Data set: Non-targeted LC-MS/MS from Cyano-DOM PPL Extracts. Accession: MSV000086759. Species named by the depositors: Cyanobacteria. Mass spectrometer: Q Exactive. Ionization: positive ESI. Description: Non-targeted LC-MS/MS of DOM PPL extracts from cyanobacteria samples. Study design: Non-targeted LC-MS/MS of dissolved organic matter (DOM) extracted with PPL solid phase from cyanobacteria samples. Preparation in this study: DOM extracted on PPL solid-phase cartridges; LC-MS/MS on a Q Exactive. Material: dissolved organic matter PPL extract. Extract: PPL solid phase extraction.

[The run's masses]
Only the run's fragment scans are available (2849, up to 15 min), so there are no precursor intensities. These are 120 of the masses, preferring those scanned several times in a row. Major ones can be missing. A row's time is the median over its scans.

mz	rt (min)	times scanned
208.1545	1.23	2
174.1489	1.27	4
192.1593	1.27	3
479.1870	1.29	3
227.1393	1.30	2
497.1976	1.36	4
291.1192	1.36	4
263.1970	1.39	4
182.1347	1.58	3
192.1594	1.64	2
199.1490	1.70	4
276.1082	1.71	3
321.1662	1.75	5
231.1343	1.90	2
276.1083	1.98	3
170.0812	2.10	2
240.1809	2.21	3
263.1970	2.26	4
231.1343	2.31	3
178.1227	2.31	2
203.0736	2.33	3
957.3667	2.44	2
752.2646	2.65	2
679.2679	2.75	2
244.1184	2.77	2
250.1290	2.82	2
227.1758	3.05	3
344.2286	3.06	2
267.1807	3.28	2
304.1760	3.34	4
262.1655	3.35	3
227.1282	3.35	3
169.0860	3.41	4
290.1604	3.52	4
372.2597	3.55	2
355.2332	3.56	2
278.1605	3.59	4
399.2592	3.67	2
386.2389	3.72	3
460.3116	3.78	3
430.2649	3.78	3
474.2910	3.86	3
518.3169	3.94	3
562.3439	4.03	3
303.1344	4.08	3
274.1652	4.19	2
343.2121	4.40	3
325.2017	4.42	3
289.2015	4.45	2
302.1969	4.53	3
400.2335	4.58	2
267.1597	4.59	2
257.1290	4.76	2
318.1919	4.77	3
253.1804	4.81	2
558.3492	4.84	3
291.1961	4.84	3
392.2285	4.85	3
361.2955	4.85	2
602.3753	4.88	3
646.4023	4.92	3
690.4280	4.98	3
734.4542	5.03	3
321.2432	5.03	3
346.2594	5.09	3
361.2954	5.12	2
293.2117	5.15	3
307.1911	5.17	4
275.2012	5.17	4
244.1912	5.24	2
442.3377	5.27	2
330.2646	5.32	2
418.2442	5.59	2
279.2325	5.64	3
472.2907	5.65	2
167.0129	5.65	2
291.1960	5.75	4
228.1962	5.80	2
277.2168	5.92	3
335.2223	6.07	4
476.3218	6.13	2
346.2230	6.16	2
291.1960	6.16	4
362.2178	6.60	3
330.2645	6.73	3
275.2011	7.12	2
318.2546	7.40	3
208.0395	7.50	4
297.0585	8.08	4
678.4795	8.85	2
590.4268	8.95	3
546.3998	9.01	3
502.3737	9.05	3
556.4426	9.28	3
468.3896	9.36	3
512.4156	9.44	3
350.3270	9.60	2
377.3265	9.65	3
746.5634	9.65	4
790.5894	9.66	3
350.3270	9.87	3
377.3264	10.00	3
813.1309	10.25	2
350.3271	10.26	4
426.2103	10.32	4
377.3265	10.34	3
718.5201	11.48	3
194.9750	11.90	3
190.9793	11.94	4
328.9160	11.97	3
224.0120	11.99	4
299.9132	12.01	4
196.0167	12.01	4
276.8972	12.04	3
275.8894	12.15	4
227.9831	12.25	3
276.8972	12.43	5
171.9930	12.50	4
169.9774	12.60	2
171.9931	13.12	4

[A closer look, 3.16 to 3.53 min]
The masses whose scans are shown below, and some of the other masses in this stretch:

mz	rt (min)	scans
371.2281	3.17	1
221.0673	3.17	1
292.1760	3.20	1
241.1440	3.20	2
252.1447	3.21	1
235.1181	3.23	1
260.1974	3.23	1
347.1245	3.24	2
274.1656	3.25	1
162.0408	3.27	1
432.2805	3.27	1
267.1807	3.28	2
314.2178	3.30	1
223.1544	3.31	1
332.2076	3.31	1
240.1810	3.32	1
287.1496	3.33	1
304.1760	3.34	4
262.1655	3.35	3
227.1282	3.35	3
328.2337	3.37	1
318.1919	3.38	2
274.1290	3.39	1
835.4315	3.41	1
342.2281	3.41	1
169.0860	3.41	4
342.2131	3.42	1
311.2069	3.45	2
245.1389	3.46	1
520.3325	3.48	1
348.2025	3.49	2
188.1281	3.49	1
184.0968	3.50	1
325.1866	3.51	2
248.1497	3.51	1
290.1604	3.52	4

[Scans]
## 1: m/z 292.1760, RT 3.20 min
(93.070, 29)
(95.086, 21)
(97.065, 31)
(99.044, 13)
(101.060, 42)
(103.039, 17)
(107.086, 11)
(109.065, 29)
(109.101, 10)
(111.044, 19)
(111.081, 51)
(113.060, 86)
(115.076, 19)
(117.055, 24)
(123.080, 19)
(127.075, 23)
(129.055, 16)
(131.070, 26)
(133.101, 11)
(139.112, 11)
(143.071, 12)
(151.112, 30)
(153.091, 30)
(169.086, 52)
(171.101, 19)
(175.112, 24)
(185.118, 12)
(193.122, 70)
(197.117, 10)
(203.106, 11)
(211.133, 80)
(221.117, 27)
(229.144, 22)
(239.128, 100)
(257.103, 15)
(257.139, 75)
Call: Ion C13H26NO6+, likely [M+NH4]+ of C13H22O6; structure open. Estimated probability 0.86.
Fragment ions: 93.070: C7H9+; 95.086: C7H11+; 97.065: C6H9O+; 99.044: C5H7O2+; 101.060: C5H9O2+; 103.039: C4H7O3+; 107.086: C8H11+; 109.065: C7H9O+; 109.101: C8H13+; 111.044: C6H7O2+; 111.081: C7H11O+; 113.060: C6H9O2+; 115.076: C6H11O2+; 117.055: C5H9O3+; 123.080: C8H11O+; 127.075: C7H11O2+; 129.055: C6H9O3+; 131.070: C6H11O3+; 133.101: C10H13+; 139.112: C9H15O+; 143.071: C7H11O3+; 151.112: C10H15O+; 153.091: C9H13O2+; 171.101: C9H15O3+; 175.112: C12H15O+; 185.118: C10H17O3+; 193.122: C12H17O2+; 197.117: C11H17O3+; 203.106: C13H15O2+; 211.133: C12H19O3+; 221.117: C13H17O3+; 229.144: C12H21O4+ loss of CH5NO2; 239.128: C13H19O4+ loss of 2 H2O + NH3; 257.139: C13H21O5+ loss of H2O + NH3

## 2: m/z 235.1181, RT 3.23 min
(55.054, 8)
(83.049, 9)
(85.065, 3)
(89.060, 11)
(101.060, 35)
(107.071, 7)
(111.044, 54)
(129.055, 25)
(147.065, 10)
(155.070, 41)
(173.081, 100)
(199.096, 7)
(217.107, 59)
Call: [M+H]+ of C10H18O6; best candidate, uncertain: 6-[2-(2-hydroxyethoxy)ethoxy]-6-oxohexanoic acid, O=C(O)CCCCC(=O)OCCOCCO. Estimated probability 0.53. Class: Hydroxy acids and derivatives.
Fragment ions: 55.054: C4H7+; 83.049: C5H7O+; 89.060: C4H9O2+; 101.060: C5H9O2+; 107.071: C4H11O3+; 111.044: C6H7O2+; 129.055: C6H9O3+; 147.065: C6H11O4+ loss of C4H8O2; 155.070: C8H11O3+; 173.081: C8H13O4+ loss of C2H6O2; 199.096: C10H15O4+ loss of 2 H2O; 217.107: C10H17O5+ loss of H2O
Structure candidates for C10H18O6 [M+H]+, most likely first: 6-[2-(2-hydroxyethoxy)ethoxy]-6-oxohexanoic acid, O=C(O)CCCCC(=O)OCCOCCO (0.53); bis(2-hydroxyethyl) hexanedioate, O=C(CCCCC(=O)OCCO)OCCO (0.18); something else (0.29)

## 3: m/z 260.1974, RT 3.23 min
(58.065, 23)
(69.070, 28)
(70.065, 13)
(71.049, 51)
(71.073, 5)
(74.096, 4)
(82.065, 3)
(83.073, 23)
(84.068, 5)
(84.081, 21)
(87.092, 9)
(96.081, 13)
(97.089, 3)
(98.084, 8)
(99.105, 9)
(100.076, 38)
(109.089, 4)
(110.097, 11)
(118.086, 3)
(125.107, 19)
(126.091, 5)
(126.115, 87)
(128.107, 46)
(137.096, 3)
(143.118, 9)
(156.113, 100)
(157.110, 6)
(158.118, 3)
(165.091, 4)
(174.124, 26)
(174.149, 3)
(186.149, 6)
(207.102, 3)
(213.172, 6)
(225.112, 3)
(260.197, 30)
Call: Tentative formulas, best first: C12H26N3O3+, score 0.52. Top candidate: [M+H]+ of C12H25N3O3. Under C12H26N3O3+: fragment formulas: 186.149 C10H20NO2+, 174.124 C7H16N3O2+, 156.113 C7H14N3O+, 143.118 C7H15N2O+, 128.107 C7H14NO+, 126.091 C7H12NO+, 125.107 C7H13N2+, 110.097 C7H12N+, 100.076 C5H10NO+, 96.081 C6H10N+, 87.092 C4H11N2+, 84.081 C5H10N+, 71.049 C4H7O+, 70.065 C4H8N+, 69.070 C5H9+, 58.065 C3H8N+. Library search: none.

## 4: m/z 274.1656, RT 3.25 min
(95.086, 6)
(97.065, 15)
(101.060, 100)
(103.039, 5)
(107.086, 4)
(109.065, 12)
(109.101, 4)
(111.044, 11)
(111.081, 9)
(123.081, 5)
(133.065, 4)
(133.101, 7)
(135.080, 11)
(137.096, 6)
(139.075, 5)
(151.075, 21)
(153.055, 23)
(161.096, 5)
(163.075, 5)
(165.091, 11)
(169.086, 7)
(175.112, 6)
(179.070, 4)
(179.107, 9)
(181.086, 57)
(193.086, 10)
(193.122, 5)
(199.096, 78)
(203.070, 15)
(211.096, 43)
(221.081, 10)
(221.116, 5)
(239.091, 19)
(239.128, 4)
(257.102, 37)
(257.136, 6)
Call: Best ion formula, uncertain: C13H24NO5+. Estimated probability 0.62.
Fragment ions: 95.086: C7H11+; 97.065: C6H9O+; 101.060: C5H9O2+; 103.039: C4H7O3+; 107.086: C8H11+; 109.065: C7H9O+; 109.101: C8H13+; 111.044: C6H7O2+; 111.081: C7H11O+; 123.081: C8H11O+; 133.101: C10H13+; 135.080: C9H11O+; 137.096: C9H13O+; 139.075: C8H11O2+; 161.096: C11H13O+; 163.075: C10H11O2+; 165.091: C10H13O2+; 169.086: C9H13O3+; 175.112: C12H15O+; 179.107: C11H15O2+; 181.086: C10H13O3+; 193.086: C11H13O3+; 193.122: C12H17O2+; 199.096: C10H15O4+ loss of C3H9NO; 211.096: C11H15O4+; 239.128: C13H19O4+ loss of H2O + NH3

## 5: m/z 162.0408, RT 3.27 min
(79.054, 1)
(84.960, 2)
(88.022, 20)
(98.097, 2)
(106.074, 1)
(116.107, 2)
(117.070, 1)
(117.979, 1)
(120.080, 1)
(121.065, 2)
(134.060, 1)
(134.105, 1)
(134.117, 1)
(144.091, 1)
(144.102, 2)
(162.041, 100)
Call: Best ion formula, uncertain: C6H12NS2+. Estimated probability 0.80.
Fragment ions: 88.022: C3H6NS+ loss of C3H6S; 98.097: C6H12N+ loss of S2; 162.041: precursor
Structure candidates for C6H11NS2 [M+H]+, most likely first: prop-2-enyl N,N-dimethylcarbamodithioate, C=CCSC(=S)N(C)C (0.10); something else (0.90)

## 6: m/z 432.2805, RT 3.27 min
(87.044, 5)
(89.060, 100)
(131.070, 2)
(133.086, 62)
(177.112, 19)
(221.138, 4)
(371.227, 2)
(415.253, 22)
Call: Likely Nonaethylene glycol, OCCOCCOCCOCCOCCOCCOCCOCCOCCO (C18H38O10, [M+NH4]+). Estimated probability 0.88. Class: Organooxygen compounds.
Fragment ions: 87.044: C4H7O2+; 89.060: C4H9O2+ from *CCOCCO; 133.086: C6H13O3+ from *CCOCCOCCO; 177.112: C8H17O4+ from *CCOCCOCCOCCO; 415.253: C18H39O10+ loss of NH3
Structure candidates for C18H38O10 [M+NH4]+, most likely first: Nonaethylene glycol, OCCOCCOCCOCCOCCOCCOCCOCCOCCO (0.88); something else (0.12)

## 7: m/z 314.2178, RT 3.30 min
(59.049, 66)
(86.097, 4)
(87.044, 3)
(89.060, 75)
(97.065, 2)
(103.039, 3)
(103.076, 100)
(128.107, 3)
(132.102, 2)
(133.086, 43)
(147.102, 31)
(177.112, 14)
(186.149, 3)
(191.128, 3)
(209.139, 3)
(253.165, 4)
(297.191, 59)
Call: Likely hexaethylene glycol monomethyl ether, COCCOCCOCCOCCOCCOCCO (C13H28O7, [M+NH4]+). Estimated probability 0.78.
Fragment ions: 59.049: C3H7O+; 89.060: C4H9O2+; 103.076: C5H11O2+ from *CCOCCOC; 133.086: C6H13O3+; 147.102: C7H15O3+ from *CCOCCOCCOC; 297.191: C13H29O7+ loss of NH3
Structure candidates for C13H28O7 [M+NH4]+, most likely first: hexaethylene glycol monomethyl ether, COCCOCCOCCOCCOCCOCCO (0.78); something else (0.22)

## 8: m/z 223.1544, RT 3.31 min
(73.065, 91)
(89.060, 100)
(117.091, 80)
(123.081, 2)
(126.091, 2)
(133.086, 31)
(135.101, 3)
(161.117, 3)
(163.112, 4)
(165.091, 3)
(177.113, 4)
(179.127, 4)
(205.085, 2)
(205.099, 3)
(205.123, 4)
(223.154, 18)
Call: Likely 3,6,9,12-Tetraoxatetradecan-1-ol, CCOCCOCCOCCOCCO (C10H22O5, [M+H]+). Estimated probability 0.79.
Fragment ions: 73.065: C4H9O+ from *CCOCC; 89.060: C4H9O2+; 117.091: C6H13O2+ from *CCOCCOCC; 133.086: C6H13O3+ loss of C4H10O2; 179.127: C8H19O4+ loss of C2H4O; 223.154: precursor
Structure candidates for C10H22O5 [M+H]+, most likely first: 3,6,9,12-Tetraoxatetradecan-1-ol, CCOCCOCCOCCOCCO (0.79); something else (0.21)

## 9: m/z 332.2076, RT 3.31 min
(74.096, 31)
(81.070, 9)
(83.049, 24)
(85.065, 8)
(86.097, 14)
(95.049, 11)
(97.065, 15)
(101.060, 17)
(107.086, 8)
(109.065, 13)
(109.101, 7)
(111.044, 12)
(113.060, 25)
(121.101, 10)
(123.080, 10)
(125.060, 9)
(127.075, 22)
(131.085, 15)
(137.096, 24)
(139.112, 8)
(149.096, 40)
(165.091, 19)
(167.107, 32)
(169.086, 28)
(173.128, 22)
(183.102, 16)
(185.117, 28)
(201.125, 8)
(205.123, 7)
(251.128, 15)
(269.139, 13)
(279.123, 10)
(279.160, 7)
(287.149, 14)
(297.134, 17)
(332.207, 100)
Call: Ion formula C16H30NO6+; adduct and structure open. This scan alone may not settle the call. Estimated probability 0.95.
Fragment ions: 81.070: C6H9+; 83.049: C5H7O+; 85.065: C5H9O+; 95.049: C6H7O+; 97.065: C6H9O+; 101.060: C5H9O2+; 107.086: C8H11+; 109.065: C7H9O+; 109.101: C8H13+; 111.044: C6H7O2+; 113.060: C6H9O2+; 121.101: C9H13+; 123.080: C8H11O+; 125.060: C7H9O2+; 127.075: C7H11O2+; 131.085: C10H11+; 137.096: C9H13O+; 139.112: C9H15O+; 149.096: C10H13O+; 165.091: C10H13O2+; 167.107: C10H15O2+; 169.086: C9H13O3+; 183.102: C10H15O3+; 185.117: C10H17O3+; 205.123: C13H17O2+; 251.128: C14H19O4+; 269.139: C14H21O5+; 279.160: C16H23O4+ loss of 2 H2O + NH3; 287.149: C14H23O6+ loss of C2H7N; 332.207: precursor

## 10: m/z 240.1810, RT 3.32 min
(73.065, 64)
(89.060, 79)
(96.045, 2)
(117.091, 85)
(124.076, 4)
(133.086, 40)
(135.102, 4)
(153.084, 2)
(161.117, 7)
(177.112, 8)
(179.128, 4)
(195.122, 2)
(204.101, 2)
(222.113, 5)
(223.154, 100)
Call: Elutes with scan 8, and the two masses fit one molecule, C10H22O5, as [M+H]+ there and [M+NH4]+ here. Likely 3,6,9,12-Tetraoxatetradecan-1-ol, CCOCCOCCOCCOCCO (C10H22O5, [M+NH4]+). Estimated probability 0.75. Class: Organooxygen compounds.
Fragment ions: 73.065: C4H9O+ from *CCOCC; 89.060: C4H9O2+; 117.091: C6H13O2+ from *CCOCCOCC; 161.117: C8H17O3+ from *CCOCCOCCOCC; 177.112: C8H17O4+; 179.128: C8H19O4+ loss of C2H7NO; 223.154: C10H23O5+ loss of NH3
Structure candidates for C10H22O5 [M+NH4]+, most likely first: 3,6,9,12-Tetraoxatetradecan-1-ol, CCOCCOCCOCCOCCO (0.75); something else (0.25)

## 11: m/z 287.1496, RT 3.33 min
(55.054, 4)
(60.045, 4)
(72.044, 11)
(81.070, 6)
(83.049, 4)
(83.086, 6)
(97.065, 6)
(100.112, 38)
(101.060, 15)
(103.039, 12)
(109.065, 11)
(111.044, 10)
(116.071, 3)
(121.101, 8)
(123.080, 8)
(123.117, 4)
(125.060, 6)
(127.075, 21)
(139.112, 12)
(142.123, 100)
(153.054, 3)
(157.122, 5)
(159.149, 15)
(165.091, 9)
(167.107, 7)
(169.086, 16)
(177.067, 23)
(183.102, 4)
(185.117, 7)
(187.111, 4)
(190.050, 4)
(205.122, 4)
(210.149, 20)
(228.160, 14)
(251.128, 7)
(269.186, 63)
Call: Ion formula C14H23O6+; adduct and structure open. This scan alone may not settle the call. Some main peaks are unassigned, so the spectrum may be mixed.

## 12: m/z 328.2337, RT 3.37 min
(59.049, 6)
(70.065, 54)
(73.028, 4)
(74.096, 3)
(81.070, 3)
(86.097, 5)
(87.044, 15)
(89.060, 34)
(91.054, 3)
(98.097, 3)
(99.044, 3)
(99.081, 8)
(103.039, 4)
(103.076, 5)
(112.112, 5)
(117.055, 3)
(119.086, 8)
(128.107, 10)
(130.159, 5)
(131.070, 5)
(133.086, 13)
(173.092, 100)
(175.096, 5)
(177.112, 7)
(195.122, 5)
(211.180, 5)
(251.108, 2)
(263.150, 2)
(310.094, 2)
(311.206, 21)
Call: Ion formula C14H34NO7+; adduct and structure open. This scan alone may not settle the call. Estimated probability 0.96.
Fragment ions: 59.049: C3H7O+; 87.044: C4H7O2+; 89.060: C4H9O2+; 99.081: C6H11O+; 103.039: C4H7O3+; 103.076: C5H11O2+; 119.086: C9H11+; 131.070: C6H11O3+; 133.086: C6H13O3+; 177.112: C8H17O4+; 195.122: C8H19O5+; 311.206: C14H31O7+ loss of NH3

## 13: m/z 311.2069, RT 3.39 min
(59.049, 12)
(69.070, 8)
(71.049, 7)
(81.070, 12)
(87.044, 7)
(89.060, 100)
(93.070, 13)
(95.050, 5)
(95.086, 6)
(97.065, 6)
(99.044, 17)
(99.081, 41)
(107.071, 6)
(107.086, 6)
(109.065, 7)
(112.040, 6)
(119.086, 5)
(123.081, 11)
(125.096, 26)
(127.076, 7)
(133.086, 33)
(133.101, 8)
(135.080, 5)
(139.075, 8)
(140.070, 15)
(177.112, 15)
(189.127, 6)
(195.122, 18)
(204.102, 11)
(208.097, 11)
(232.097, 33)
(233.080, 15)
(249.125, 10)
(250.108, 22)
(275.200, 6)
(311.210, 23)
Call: Best ion formula, uncertain: C14H31O7+. Estimated probability 0.57.
Fragment ions: 59.049: C3H7O+; 69.070: C5H9+; 71.049: C4H7O+; 81.070: C6H9+; 87.044: C4H7O2+; 89.060: C4H9O2+; 93.070: C7H9+; 95.050: C6H7O+; 95.086: C7H11+; 97.065: C6H9O+; 99.044: C5H7O2+; 99.081: C6H11O+; 107.071: C4H11O3+; 107.086: C8H11+; 109.065: C7H9O+; 119.086: C9H11+; 123.081: C8H11O+; 125.096: C8H13O+; 127.076: C7H11O2+; 133.086: C6H13O3+; 133.101: C10H13+; 135.080: C9H11O+; 139.075: C8H11O2+; 177.112: C8H17O4+; 195.122: C8H19O5+; 311.210: precursor
Structure candidates for C14H30O7 [M+H]+, most likely first: COCCOCCOCCOCCOCCOCCOC (0.15); 8-[2-[2-(2-hydroxyethoxy)ethoxy]ethoxy]octane-1,6,7-triol, OCCCCCC(O)C(O)COCCOCCOCCO (0.10); CCC(CO)(CO)COCCOCCOCCOCCO (0.07); OCCOCCOCCCOCCCOCCOCCO (0.05); CC(COCCOCCO)OC(C)COCCOCCO (0.05); something else (0.58)

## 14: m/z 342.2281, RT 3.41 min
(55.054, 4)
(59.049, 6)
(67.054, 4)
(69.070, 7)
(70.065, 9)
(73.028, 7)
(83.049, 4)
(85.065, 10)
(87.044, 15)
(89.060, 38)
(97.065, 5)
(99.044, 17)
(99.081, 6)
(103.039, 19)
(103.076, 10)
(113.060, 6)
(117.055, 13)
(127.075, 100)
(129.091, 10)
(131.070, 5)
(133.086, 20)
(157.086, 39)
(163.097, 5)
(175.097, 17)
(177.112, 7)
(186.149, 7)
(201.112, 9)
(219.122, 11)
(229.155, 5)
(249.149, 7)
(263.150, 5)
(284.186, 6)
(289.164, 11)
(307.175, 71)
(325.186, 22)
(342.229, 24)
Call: Ion C18H32NO5+, likely [M+NH4]+ of C18H28O5; structure open. Estimated probability 0.82.
Fragment ions: 55.054: C4H7+; 59.049: C3H7O+; 67.054: C5H7+; 69.070: C5H9+; 73.028: C3H5O2+; 83.049: C5H7O+; 85.065: C5H9O+; 87.044: C4H7O2+; 97.065: C6H9O+; 99.044: C5H7O2+; 99.081: C6H11O+; 103.039: C4H7O3+; 103.076: C5H11O2+; 113.060: C6H9O2+; 117.055: C5H9O3+; 127.075: C7H11O2+; 129.091: C7H13O2+; 131.070: C6H11O3+; 157.086: C8H13O3+; 163.097: C7H15O4+; 175.097: C8H15O4+; 186.149: C10H20NO2+; 201.112: C10H17O4+; 219.122: C10H19O5+; 249.149: C15H21O3+; 284.186: C15H26NO4+ loss of C3H6O; 342.229: precursor

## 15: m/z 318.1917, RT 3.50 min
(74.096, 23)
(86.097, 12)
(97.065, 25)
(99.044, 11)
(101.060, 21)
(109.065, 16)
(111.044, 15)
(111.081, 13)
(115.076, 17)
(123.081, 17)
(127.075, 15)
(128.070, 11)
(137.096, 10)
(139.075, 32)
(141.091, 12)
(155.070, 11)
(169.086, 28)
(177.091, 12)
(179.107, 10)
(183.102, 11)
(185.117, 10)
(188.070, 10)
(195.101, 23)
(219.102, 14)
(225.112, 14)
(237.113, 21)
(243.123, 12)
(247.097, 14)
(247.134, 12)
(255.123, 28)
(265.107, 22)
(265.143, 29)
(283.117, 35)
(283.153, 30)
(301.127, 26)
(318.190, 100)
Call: Ion formula C15H28NO6+; adduct and structure open. Estimated probability 0.99.
Fragment ions: 97.065: C6H9O+; 99.044: C5H7O2+; 101.060: C5H9O2+; 109.065: C7H9O+; 111.044: C6H7O2+; 111.081: C7H11O+; 115.076: C6H11O2+; 123.081: C8H11O+; 127.075: C7H11O2+; 137.096: C9H13O+; 139.075: C8H11O2+; 141.091: C8H13O2+; 155.070: C8H11O3+; 169.086: C9H13O3+; 183.102: C10H15O3+; 185.117: C10H17O3+; 219.102: C13H15O3+; 225.112: C12H17O4+; 237.113: C13H17O4+; 243.123: C12H19O5+ loss of C3H9NO; 247.134: C15H19O3+; 255.123: C13H19O5+; 265.143: C15H21O4+ loss of 2 H2O + NH3; 283.153: C15H23O5+ loss of H2O + NH3; 318.190: precursor

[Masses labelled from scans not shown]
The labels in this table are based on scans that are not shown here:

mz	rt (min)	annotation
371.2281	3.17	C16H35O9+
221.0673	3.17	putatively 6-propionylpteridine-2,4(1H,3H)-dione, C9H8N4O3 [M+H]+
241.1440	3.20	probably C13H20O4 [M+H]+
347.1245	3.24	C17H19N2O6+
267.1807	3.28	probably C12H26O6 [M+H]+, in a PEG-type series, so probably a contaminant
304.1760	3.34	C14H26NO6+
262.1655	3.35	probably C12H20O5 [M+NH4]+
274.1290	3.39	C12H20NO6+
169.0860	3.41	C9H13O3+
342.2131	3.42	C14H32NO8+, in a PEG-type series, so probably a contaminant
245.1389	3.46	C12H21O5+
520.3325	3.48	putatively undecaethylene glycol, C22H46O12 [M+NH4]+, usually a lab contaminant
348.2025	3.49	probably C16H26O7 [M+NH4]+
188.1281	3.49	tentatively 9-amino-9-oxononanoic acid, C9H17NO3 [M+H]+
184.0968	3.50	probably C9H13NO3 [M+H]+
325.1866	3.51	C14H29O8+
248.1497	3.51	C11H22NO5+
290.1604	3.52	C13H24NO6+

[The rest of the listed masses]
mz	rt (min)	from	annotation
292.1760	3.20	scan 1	probably C13H22O6 [M+NH4]+
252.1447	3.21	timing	probably [M+NH4]+ of the molecule that gives 235.1181 (C10H18O6), usually a lab contaminant
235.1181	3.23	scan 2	tentatively 6-[2-(2-hydroxyethoxy)ethoxy]-6-oxohexanoic acid, C10H18O6 [M+H]+, usually a lab contaminant
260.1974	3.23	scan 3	unknown
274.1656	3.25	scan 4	tentatively C13H24NO5+
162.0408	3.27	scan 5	tentatively C6H12NS2+
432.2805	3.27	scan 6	likely Nonaethylene glycol, C18H38O10 [M+NH4]+, usually a lab contaminant
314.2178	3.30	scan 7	likely hexaethylene glycol monomethyl ether, C13H28O7 [M+NH4]+, usually a lab contaminant
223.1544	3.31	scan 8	likely 3,6,9,12-Tetraoxatetradecan-1-ol, C10H22O5 [M+H]+, usually a lab contaminant
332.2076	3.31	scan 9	probably C16H30NO6+
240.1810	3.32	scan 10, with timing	probably [M+NH4]+ of the molecule that gives 223.1544 (likely 3,6,9,12-Tetraoxatetradecan-1-ol), usually a lab contaminant
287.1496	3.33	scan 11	probably C14H23O6+ (the spectrum may be mixed)
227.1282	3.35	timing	probably [M+H-H2O]+ of the molecule that gives 262.1655 (C12H20O5)
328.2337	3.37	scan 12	probably C14H34NO7+, in a PEG-type series, so probably a contaminant
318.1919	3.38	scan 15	C15H28NO6+
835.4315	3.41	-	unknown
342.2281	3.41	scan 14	probably C18H28O5 [M+NH4]+
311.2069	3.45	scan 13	tentatively C14H31O7+, in a PEG-type series, so probably a contaminant

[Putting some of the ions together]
- At 3.23 min, 2 masses probably come from one molecule, tentatively 6-[2-(2-hydroxyethoxy)ethoxy]-6-oxohexanoic acid (C10H18O6), usually a lab contaminant: 235.1181 [M+H]+ and 252.1447 [M+NH4]+.
- At 3.31 min, 2 masses probably come from one molecule, likely 3,6,9,12-Tetraoxatetradecan-1-ol (C10H22O5), usually a lab contaminant: 223.1544 [M+H]+ and 240.1810 [M+NH4]+.
- At 3.35 min, 2 masses probably come from one molecule, C12H20O5: 262.1655 [M+NH4]+ and 227.1282 [M+H-H2O]+.